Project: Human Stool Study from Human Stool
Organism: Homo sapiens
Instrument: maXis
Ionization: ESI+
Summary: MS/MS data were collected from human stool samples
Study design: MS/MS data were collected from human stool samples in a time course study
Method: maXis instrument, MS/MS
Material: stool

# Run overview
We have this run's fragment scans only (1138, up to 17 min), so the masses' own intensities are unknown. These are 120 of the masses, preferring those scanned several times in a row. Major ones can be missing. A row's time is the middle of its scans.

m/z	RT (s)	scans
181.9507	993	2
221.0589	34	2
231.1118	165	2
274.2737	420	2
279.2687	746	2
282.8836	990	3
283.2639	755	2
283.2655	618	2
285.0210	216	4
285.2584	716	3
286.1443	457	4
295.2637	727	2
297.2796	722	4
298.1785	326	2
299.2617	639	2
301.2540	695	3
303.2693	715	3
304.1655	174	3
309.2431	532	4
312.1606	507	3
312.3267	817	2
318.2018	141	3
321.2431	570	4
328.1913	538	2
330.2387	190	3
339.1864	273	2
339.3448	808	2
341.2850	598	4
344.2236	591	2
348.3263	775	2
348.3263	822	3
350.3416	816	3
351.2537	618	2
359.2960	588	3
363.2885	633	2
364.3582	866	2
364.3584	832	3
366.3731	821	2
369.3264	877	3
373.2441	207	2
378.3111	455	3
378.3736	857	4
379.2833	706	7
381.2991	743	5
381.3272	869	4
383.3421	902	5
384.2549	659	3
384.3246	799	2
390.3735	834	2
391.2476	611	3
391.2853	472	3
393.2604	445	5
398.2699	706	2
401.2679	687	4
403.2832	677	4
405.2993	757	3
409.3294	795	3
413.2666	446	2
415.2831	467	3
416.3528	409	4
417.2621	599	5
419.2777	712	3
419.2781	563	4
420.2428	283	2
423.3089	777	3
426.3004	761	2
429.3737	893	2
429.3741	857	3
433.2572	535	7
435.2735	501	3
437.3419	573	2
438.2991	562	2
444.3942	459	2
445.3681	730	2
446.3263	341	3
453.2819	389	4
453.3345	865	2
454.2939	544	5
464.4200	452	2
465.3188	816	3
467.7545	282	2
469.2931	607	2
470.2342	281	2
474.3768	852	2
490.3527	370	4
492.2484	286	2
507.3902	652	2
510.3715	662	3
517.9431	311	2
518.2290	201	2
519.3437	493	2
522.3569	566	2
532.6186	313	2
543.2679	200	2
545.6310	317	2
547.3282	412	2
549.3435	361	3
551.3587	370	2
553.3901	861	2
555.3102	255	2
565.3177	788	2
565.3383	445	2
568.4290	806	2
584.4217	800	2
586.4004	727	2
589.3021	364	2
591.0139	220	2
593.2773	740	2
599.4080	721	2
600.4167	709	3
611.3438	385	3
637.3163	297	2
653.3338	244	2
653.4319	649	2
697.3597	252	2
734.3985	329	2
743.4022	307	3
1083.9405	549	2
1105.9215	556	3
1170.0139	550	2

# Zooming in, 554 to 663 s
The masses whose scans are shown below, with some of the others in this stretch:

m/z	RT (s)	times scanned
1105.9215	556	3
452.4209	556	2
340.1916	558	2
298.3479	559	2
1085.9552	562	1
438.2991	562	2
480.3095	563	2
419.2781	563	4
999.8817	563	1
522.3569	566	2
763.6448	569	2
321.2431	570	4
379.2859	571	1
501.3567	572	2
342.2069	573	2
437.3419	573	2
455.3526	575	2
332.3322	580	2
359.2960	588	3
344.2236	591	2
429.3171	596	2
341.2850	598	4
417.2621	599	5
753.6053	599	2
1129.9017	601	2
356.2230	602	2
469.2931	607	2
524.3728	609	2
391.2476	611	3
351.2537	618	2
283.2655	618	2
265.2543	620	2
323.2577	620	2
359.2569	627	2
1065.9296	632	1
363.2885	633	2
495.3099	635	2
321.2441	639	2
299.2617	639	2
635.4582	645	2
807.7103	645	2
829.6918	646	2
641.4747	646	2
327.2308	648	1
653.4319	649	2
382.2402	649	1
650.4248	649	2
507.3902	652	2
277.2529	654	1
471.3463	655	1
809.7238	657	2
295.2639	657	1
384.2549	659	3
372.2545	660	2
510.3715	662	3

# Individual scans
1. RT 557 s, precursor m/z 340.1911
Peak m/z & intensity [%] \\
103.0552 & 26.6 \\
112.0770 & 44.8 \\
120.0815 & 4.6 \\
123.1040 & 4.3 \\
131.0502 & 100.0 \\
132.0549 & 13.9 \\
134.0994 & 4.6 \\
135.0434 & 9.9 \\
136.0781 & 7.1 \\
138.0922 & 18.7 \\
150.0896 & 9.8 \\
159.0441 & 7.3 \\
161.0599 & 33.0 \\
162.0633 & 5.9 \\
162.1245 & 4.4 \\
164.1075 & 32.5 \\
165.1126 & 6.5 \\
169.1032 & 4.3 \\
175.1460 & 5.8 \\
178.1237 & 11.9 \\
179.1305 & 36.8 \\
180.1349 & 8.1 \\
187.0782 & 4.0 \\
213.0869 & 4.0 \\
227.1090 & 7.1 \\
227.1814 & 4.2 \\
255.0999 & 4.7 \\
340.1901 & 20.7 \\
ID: Ion formula C21H26NO3+; adduct and structure open. (p = 0.99). Likely class: Benzodioxoles.
Peak assignments: 103.0552 C8H7+; 112.0770 C6H10NO+; 120.0815 C8H10N+; 131.0502 C9H7O+; 138.0922 C8H12NO+; 159.0441 C10H7O2+; 161.0599 C10H9O2+; 164.1075 C10H14NO+; 178.1237 C11H16NO+; 179.1305 C11H17NO+•; 227.1090 C15H15O2+; 227.1814 C17H23+; 340.1901 C21H26NO3+ precursor

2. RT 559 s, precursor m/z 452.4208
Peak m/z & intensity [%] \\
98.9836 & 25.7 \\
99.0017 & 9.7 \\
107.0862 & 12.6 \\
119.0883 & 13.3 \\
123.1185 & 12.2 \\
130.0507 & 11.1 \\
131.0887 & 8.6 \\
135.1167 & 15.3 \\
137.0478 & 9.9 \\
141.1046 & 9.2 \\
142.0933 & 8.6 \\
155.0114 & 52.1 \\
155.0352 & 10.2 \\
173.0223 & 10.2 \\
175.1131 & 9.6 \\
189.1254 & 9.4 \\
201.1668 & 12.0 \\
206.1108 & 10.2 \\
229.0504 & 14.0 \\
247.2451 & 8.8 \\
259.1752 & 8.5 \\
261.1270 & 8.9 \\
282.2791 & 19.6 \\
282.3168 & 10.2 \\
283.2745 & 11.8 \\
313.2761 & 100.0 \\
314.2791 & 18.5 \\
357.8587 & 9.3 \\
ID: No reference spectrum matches. No formula scored well. Low-mass fragments fit 135.1167 C10H15+, 130.0507 C5H8NO3+, 107.0862 C8H11+.

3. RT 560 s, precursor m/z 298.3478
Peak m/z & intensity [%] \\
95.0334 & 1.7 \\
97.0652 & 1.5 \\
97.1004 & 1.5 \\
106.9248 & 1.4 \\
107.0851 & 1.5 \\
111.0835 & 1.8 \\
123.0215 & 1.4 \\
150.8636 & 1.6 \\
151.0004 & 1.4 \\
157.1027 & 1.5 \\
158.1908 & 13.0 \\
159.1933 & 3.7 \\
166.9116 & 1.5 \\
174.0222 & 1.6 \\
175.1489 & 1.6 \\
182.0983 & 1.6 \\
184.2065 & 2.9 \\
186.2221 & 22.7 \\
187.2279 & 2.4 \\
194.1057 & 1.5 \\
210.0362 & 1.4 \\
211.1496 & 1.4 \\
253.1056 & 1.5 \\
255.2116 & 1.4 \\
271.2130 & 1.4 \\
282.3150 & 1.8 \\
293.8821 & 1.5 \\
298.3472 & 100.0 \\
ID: Ion formula C20H44N+; adduct and structure open. (p = 0.95). Likely class: Organonitrogen compounds.
Peak assignments: 158.1908 C10H24N+; 184.2065 C12H26N+; 186.2221 C12H28N+; 282.3150 C19H40N+ (loss of CH4); 298.3472 C20H44N+ precursor

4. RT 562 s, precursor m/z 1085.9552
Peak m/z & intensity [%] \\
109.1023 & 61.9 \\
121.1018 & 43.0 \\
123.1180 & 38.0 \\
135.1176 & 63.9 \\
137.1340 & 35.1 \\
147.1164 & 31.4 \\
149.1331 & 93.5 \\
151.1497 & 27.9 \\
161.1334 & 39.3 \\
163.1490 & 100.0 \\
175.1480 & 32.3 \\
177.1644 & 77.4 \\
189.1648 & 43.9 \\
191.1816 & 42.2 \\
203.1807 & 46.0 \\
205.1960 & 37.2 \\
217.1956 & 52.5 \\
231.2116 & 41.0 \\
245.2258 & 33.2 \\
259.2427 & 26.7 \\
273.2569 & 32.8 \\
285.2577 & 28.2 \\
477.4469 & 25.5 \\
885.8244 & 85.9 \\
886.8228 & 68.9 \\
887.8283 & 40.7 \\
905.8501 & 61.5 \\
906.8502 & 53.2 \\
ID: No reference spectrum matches. No formula scored well. Low-mass fragments fit 163.1490 C12H19+, 161.1334 C12H17+, 151.1497 C11H19+, 149.1331 C11H17+, 137.1340 C10H17+, 135.1176 C10H15+, 123.1180 C9H15+, 121.1018 C9H13+, 109.1023 C8H13+.

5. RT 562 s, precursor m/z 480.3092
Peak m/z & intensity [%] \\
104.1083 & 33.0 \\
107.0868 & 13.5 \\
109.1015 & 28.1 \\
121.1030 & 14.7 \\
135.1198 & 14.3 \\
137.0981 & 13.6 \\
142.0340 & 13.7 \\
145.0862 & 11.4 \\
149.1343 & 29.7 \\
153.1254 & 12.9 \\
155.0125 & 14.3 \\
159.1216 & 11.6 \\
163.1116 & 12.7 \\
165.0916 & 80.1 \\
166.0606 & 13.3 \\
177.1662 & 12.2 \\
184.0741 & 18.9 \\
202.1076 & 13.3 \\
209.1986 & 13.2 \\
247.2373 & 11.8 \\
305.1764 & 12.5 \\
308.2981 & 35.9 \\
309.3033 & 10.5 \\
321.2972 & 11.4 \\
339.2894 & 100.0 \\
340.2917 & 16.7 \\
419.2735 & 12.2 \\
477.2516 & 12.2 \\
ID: Ion formula C23H47NO7P+; adduct and structure open. (p = 0.98). Likely class: Glycerophospholipids.
Peak assignments: 104.1083 C5H14NO+; 107.0868 C8H11+; 109.1015 C8H13+; 145.0862 C7H13O3+; 163.1116 C11H15O+; 165.0916 C10H13O2+; 184.0741 C5H15NO4P+; 202.1076 C9H16NO4+; 308.2981 C20H38NO+; 339.2894 C21H39O3+

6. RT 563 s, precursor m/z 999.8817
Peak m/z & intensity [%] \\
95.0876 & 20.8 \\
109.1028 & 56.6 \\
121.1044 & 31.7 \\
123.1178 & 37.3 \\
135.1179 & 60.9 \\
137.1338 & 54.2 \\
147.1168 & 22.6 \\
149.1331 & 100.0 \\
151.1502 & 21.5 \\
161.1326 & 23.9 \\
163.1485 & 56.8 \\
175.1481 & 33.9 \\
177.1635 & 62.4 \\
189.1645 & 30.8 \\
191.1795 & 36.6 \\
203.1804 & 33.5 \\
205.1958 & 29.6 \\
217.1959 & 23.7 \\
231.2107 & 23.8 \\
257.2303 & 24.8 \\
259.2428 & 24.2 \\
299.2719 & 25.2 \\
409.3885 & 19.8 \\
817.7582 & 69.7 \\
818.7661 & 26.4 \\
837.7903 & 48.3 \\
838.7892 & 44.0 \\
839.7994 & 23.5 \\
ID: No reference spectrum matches. No formula scored well. Low-mass fragments fit 163.1485 C12H19+, 161.1326 C12H17+, 149.1331 C11H17+, 147.1168 C11H15+, 137.1338 C10H17+, 135.1179 C10H15+, 123.1178 C9H15+.

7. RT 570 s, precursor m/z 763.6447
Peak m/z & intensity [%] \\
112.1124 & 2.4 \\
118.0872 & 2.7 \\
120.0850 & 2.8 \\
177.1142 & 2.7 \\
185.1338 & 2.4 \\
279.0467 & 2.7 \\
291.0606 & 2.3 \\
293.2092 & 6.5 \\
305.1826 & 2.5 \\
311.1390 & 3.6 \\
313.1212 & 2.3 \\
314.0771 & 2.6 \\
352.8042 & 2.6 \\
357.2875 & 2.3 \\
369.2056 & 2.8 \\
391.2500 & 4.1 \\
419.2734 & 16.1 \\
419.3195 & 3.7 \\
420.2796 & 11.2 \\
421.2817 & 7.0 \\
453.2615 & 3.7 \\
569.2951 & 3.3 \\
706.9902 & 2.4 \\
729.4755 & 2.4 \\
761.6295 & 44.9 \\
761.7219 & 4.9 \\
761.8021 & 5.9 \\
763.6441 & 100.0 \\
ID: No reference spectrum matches. No formula scored well. Low-mass fragments fit 118.0872 C5H12NO2+, 112.1124 C7H14N+.

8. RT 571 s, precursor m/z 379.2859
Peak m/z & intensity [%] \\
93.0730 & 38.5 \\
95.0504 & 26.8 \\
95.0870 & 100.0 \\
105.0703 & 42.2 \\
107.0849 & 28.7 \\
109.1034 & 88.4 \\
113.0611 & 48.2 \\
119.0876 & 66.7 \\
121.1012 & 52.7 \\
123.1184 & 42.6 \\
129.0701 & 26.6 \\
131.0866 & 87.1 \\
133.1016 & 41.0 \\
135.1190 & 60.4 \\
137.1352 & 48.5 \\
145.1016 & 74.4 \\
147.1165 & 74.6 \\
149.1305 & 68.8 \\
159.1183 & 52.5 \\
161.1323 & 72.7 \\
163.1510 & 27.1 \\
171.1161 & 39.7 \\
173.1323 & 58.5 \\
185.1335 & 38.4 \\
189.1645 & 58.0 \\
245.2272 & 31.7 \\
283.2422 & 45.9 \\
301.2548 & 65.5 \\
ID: Ion formula C23H39O4+; adduct and structure open. (p = 1.00).
Peak assignments: 95.0504 C6H7O+; 95.0870 C7H11+; 105.0703 C8H9+; 107.0849 C8H11+; 113.0611 C6H9O2+; 121.1012 C9H13+; 123.1184 C9H15+; 129.0701 C10H9+; 131.0866 C10H11+; 133.1016 C10H13+; 145.1016 C11H13+; 147.1165 C11H15+; 159.1183 C12H15+; 161.1323 C12H17+; 173.1323 C13H17+; 185.1335 C14H17+; 189.1645 C14H21+; 245.2272 C18H29+; 283.2422 C21H31+; 301.2548 C21H33O+ (loss of C2H6O3)

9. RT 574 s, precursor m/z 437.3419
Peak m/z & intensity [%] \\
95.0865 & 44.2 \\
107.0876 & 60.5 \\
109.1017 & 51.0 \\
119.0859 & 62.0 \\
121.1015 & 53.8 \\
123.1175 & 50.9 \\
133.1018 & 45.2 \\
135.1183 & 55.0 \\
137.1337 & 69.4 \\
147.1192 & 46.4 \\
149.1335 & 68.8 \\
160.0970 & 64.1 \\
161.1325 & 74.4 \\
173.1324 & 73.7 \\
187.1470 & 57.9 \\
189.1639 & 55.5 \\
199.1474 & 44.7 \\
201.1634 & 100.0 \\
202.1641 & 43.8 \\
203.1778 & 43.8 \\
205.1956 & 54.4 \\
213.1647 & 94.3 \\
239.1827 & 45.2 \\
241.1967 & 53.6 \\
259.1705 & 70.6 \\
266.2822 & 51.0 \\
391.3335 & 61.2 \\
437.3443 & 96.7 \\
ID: Ion formula C30H45O2+; adduct and structure open. (p = 1.00).
Peak assignments: 95.0865 C7H11+; 109.1017 C8H13+; 119.0859 C9H11+; 121.1015 C9H13+; 123.1175 C9H15+; 133.1018 C10H13+; 135.1183 C10H15+; 137.1337 C10H17+; 149.1335 C11H17+; 161.1325 C12H17+; 173.1324 C13H17+; 189.1639 C14H21+; 201.1634 C15H21+; 205.1956 C15H25+; 213.1647 C16H21+; 241.1967 C18H25+; 259.1705 C17H23O2+; 437.3443 C30H45O2+ precursor

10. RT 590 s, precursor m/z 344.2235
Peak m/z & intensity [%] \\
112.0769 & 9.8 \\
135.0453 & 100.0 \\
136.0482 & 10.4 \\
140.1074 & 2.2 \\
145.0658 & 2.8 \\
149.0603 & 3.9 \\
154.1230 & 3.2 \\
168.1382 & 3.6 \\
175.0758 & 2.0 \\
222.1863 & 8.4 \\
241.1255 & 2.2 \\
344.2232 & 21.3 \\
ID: [M+H]+ of Piperolein B (C21H29NO3); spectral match. O1COc2cc(C=CCCCCCCC(=O)N3CCCCC3)ccc21. Class: Benzodioxoles.
Peak assignments: 112.0769 C6H10NO+ (*C(=O)N1CCCCC1); 135.0453 C8H7O2+; 140.1074 C8H14NO+ (*CCC(=O)N1CCCCC1); 145.0658 C10H9O+; 154.1230 C9H16NO+ (*CCCC(=O)N1CCCCC1); 222.1863 C14H24NO+ (*C=CCCCCCCC(=O)N1CCCCC1); 344.2232 C21H30NO3+ precursor

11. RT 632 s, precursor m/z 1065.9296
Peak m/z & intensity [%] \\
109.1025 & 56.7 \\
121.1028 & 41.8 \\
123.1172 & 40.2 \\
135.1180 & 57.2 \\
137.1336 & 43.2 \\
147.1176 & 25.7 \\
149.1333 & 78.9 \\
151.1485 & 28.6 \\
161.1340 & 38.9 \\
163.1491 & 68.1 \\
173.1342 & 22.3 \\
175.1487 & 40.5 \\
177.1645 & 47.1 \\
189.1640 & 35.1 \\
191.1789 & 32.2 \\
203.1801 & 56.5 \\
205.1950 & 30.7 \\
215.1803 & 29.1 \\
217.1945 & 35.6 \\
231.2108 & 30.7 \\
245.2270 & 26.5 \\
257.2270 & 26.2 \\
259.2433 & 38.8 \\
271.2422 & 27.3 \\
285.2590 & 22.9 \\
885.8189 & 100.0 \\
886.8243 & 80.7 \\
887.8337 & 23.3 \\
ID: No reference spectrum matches. No formula scored well. Low-mass fragments fit 173.1342 C13H17+, 163.1491 C12H19+, 161.1340 C12H17+, 151.1485 C11H19+, 149.1333 C11H17+, 147.1176 C11H15+, 137.1336 C10H17+, 135.1180 C10H15+, 123.1172 C9H15+, 121.1028 C9H13+, 109.1025 C8H13+.

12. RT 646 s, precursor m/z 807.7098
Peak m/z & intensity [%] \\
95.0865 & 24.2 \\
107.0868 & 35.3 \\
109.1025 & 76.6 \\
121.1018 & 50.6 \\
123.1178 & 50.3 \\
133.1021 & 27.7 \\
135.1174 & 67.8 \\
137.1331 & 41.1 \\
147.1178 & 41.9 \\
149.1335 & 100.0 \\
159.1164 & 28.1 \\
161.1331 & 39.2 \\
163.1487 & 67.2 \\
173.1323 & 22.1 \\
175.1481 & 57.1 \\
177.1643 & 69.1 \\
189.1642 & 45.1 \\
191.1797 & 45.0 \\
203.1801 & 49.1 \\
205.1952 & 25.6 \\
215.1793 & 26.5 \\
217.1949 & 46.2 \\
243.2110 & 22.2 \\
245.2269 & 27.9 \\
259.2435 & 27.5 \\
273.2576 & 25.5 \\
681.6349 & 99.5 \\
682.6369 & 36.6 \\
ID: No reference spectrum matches. No formula scored well. Low-mass fragments fit 163.1487 C12H19+, 161.1331 C12H17+, 149.1335 C11H17+, 147.1178 C11H15+, 137.1331 C10H17+, 135.1174 C10H15+, 133.1021 C10H13+, 123.1178 C9H15+, 121.1018 C9H13+, 109.1025 C8H13+, 107.0868 C8H11+, 95.0865 C7H11+.

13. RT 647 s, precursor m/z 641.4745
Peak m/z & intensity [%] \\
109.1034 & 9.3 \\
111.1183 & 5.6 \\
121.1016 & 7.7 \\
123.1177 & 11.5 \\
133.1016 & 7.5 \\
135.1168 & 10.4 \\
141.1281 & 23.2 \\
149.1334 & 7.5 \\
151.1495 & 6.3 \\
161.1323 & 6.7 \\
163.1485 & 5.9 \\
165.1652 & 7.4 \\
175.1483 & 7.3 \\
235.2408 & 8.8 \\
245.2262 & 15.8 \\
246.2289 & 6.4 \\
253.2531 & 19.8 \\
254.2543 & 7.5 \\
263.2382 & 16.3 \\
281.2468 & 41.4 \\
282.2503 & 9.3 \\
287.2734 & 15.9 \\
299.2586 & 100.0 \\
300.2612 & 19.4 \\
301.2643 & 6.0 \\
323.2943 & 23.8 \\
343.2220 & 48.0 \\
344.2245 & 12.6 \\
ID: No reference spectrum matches. No formula scored well. Low-mass fragments fit 165.1652 C12H21+, 163.1485 C12H19+, 151.1495 C11H19+, 149.1334 C11H17+, 135.1168 C10H15+, 133.1016 C10H13+, 123.1177 C9H15+, 121.1016 C9H13+, 111.1183 C8H15+.

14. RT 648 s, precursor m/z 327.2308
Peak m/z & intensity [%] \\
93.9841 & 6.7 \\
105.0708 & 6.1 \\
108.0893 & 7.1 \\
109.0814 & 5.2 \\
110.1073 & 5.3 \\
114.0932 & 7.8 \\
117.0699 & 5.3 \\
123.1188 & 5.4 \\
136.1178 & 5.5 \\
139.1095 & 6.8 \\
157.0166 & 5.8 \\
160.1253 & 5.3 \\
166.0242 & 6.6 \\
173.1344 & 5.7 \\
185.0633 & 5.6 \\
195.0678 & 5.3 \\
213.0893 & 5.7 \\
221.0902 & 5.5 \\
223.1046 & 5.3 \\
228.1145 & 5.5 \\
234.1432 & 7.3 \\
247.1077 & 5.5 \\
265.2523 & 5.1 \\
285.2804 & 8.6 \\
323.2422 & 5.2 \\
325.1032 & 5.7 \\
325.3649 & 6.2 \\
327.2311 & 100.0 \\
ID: Ion formula probably C20H32NaO2+. Another ion of the same compound would help confirm this.

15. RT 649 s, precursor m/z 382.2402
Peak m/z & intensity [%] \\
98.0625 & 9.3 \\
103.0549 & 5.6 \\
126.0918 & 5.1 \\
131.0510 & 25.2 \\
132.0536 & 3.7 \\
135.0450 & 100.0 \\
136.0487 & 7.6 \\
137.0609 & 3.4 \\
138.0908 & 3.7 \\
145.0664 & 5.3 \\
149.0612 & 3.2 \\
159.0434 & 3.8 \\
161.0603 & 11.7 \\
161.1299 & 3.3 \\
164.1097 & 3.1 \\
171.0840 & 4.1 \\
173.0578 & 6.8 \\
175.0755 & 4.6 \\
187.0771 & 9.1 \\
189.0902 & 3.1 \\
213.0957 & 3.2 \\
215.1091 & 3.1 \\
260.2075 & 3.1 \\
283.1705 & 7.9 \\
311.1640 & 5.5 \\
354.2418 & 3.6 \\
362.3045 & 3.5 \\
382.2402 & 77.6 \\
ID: Ion formula C24H32NO3+; adduct and structure open. (p = 1.00). Likely class: Benzodioxoles.
Peak assignments: 103.0549 C8H7+; 126.0918 C7H12NO+; 135.0450 C8H7O2+; 145.0664 C10H9O+; 161.0603 C10H9O2+; 175.0755 C11H11O2+; 187.0771 C12H11O2+; 283.1705 C19H23O2+ (loss of C5H9NO); 311.1640 C20H23O3+ (loss of C4H9N); 382.2402 C24H32NO3+ precursor

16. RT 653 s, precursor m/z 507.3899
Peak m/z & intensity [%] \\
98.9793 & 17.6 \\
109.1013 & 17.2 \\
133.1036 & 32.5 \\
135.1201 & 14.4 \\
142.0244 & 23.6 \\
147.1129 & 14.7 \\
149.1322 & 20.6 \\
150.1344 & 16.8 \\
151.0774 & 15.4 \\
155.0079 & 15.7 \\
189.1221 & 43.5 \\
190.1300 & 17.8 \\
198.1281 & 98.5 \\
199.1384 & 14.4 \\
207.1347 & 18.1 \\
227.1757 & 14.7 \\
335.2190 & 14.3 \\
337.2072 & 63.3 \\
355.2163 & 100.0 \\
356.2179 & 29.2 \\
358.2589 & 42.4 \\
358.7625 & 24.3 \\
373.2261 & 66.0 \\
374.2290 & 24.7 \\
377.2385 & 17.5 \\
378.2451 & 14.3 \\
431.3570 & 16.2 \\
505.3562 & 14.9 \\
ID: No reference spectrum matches. No formula scored well. Low-mass fragments fit 147.1129 C6H15N2O2+, 109.1013 C8H13+.

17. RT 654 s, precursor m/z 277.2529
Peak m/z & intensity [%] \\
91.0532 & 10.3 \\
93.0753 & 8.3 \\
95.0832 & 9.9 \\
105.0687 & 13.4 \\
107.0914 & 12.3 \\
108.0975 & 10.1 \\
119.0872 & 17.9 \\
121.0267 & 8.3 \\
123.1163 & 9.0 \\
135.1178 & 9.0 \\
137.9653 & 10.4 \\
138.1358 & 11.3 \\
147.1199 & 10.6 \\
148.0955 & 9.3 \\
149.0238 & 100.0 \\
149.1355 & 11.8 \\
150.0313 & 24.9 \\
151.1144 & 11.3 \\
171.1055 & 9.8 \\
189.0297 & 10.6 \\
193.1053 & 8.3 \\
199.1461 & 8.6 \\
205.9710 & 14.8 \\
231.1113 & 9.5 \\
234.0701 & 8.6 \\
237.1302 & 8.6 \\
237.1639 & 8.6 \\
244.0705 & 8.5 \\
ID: Ion formula probably C19H33O+. Some main peaks are unassigned, so the spectrum may be mixed.

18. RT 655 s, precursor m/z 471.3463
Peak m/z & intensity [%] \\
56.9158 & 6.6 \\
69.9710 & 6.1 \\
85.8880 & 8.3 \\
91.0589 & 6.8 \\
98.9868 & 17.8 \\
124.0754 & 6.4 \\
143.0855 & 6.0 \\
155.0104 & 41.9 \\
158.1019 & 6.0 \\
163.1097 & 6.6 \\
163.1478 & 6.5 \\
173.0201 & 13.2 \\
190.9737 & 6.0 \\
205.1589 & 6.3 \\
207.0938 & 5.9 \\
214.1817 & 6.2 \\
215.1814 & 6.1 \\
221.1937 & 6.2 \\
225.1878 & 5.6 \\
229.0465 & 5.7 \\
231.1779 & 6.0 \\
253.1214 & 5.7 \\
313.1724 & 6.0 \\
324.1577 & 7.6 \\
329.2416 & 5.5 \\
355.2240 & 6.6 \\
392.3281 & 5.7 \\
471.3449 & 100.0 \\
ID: Ion formula probably C28H48NaO4+. Another ion of the same compound would help confirm this.

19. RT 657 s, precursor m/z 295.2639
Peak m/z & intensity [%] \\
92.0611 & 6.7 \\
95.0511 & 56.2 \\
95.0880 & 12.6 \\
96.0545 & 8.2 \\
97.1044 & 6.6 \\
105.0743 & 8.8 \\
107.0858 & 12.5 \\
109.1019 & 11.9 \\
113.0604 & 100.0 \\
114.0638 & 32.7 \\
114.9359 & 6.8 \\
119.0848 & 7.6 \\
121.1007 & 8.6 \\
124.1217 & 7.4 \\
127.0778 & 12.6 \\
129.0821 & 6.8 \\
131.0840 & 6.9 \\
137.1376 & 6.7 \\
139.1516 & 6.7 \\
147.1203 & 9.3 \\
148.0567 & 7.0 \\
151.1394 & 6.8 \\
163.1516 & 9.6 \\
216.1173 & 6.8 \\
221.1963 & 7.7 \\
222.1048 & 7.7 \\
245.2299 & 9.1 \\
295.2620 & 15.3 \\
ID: Ion formula C19H35O2+; adduct and structure open. (p = 0.91).
Chance of each structure for C19H34O2 [M+H]+: 6% butan-2-yl (2E,4E)-3,7,11-trimethyldodeca-2,4-dienoate, CCC(C)OC(=O)C=C(C)C=CCC(C)CCCC(C)C; 5% [(2E)-3,7-dimethylocta-2,6-dienyl] nonanoate, CCCCCCCCC(=O)OCC=C(C)CCC=C(C)C; 4% CC(C=CCC(C)CCCC(C)(C)C)=CC(=O)OC(C)C; 3% tridecyl (2E,4E)-hexa-2,4-dienoate, CC=CC=CC(=O)OCCCCCCCCCCCCC; 82% not listed
Peak assignments: 107.0858 C8H11+; 109.1019 C8H13+; 113.0604 C6H9O2+; 121.1007 C9H13+; 295.2620 C19H35O2+ precursor

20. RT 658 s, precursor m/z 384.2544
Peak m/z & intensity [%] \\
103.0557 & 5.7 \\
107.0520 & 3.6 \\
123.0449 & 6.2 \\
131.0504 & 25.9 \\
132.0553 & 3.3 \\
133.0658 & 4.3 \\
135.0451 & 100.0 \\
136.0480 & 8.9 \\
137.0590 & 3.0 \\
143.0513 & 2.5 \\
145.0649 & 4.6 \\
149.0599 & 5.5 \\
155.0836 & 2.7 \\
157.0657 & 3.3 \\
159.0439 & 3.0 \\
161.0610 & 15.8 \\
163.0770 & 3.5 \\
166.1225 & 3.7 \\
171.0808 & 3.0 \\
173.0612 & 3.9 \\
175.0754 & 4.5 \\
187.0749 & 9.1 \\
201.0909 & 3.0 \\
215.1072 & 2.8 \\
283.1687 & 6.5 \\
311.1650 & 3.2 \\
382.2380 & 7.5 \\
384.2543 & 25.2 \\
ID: Level 2: guineensine | C24H33NO3 | [M+H]+ | CC(C)CNC(=O)C=CC=CCCCCCCC=Cc1ccc2c(c1)OCO2 The spectrum does not place double bonds or branches. Class: Organoheterocyclic compounds > Benzodioxoles.
Peak assignments: 103.0557 C8H7+; 123.0449 C7H7O2+; 131.0504 C9H7O+; 133.0658 C9H9O+; 135.0451 C8H7O2+; 145.0649 C10H9O+; 149.0599 C9H9O2+; 157.0657 C11H9O+; 159.0439 C10H7O2+; 161.0610 C10H9O2+; 163.0770 C10H11O2+; 166.1225 C10H16NO+; 171.0808 C12H11O+; 173.0612 C11H9O2+; 175.0754 C11H11O2+; 201.0909 C13H13O2+; 283.1687 C19H23O2+; 384.2543 C24H34NO3+ precursor

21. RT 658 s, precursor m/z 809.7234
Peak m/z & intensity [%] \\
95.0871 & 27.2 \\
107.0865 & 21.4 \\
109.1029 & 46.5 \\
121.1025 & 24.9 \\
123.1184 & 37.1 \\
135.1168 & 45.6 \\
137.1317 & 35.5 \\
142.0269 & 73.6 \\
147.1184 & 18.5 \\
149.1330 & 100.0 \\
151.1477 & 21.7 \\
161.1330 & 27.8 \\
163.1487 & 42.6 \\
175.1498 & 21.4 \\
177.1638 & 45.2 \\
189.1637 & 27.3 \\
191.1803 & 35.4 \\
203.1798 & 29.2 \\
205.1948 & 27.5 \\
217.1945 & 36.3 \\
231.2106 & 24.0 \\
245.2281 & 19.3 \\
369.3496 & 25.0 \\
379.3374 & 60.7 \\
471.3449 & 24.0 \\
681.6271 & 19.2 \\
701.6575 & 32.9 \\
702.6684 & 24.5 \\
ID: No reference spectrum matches. No formula scored well. Low-mass fragments fit 163.1487 C12H19+, 161.1330 C12H17+, 149.1330 C11H17+, 147.1184 C11H15+, 135.1168 C10H15+, 123.1184 C9H15+, 121.1025 C9H13+, 107.0865 C8H11+.

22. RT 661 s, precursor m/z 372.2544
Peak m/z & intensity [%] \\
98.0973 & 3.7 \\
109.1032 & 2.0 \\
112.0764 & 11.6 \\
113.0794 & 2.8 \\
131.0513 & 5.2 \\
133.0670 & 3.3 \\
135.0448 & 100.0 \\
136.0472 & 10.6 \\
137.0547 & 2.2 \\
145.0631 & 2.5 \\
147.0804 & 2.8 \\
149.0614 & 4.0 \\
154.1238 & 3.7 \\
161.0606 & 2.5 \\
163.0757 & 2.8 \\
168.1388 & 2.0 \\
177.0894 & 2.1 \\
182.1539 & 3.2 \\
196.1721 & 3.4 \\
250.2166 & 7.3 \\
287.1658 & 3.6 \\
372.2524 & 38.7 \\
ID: C23H34NO3+; most likely C23H33NO3 as [M+H]+. No structure assigned. (p = 0.94). Likely class: Benzodioxoles.
Chance of each structure for C23H33NO3 [M+H]+: 22% 11-(1,3-benzodioxol-5-yl)-1-piperidin-1-ylundec-10-en-1-one, O=C(CCCCCCCCC=Cc1ccc2c(c1)OCO2)N1CCCCC1 (in silico); 78% not listed
Peak assignments: 112.0764 C6H10NO+; 135.0448 C8H7O2+; 250.2166 C16H28NO+; 372.2524 C23H34NO3+ precursor

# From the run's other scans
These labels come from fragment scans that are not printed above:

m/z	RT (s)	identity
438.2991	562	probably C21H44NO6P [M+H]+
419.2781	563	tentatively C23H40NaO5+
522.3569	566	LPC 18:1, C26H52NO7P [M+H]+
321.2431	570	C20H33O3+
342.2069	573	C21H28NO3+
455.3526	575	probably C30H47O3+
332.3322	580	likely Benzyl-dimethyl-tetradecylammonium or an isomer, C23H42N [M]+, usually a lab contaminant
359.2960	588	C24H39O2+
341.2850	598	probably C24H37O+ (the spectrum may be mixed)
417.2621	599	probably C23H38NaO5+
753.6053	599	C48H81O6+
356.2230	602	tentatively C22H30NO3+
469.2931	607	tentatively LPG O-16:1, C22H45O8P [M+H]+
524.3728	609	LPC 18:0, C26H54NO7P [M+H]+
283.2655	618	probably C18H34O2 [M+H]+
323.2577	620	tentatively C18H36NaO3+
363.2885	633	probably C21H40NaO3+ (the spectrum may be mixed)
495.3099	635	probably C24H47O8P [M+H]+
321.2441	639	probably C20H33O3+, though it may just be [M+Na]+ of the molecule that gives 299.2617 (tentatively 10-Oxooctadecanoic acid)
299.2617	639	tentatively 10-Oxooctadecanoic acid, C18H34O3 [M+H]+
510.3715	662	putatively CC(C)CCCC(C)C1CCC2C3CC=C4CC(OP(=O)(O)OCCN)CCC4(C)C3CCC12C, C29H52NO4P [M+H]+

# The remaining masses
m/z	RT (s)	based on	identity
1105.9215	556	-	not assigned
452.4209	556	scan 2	not assigned
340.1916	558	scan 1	C21H26NO3+
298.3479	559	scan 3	C20H44N+
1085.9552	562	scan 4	not assigned
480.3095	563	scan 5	C23H47NO7P+
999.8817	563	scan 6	not assigned
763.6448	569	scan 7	not assigned
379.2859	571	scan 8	C23H39O4+
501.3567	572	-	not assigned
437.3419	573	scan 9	C30H45O2+
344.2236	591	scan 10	putatively Piperolein B, C21H29NO3 [M+H]+
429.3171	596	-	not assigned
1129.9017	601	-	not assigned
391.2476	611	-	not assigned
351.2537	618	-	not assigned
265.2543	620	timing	probably [M+H-H2O]+ of the molecule that gives 283.2655 (C18H34O2)
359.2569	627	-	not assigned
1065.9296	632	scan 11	not assigned
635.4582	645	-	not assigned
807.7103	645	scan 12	not assigned
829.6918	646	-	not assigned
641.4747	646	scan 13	not assigned
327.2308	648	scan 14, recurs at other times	tentatively C20H32NaO2+ (perhaps background, or a peak's tail)
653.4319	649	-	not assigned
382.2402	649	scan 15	C24H32NO3+
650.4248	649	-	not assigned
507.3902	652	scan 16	not assigned
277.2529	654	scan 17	tentatively C19H33O+ (the spectrum may be mixed)
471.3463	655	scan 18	tentatively C28H48NaO4+
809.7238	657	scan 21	not assigned
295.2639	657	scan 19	C19H35O2+
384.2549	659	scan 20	putatively guineensine or an isomer, C24H33NO3 [M+H]+
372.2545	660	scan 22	probably C23H33NO3 [M+H]+

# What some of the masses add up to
- At 618 s, 2 masses probably come from one molecule, C18H34O2: 283.2655 [M+H]+ and 265.2543 [M+H-H2O]+.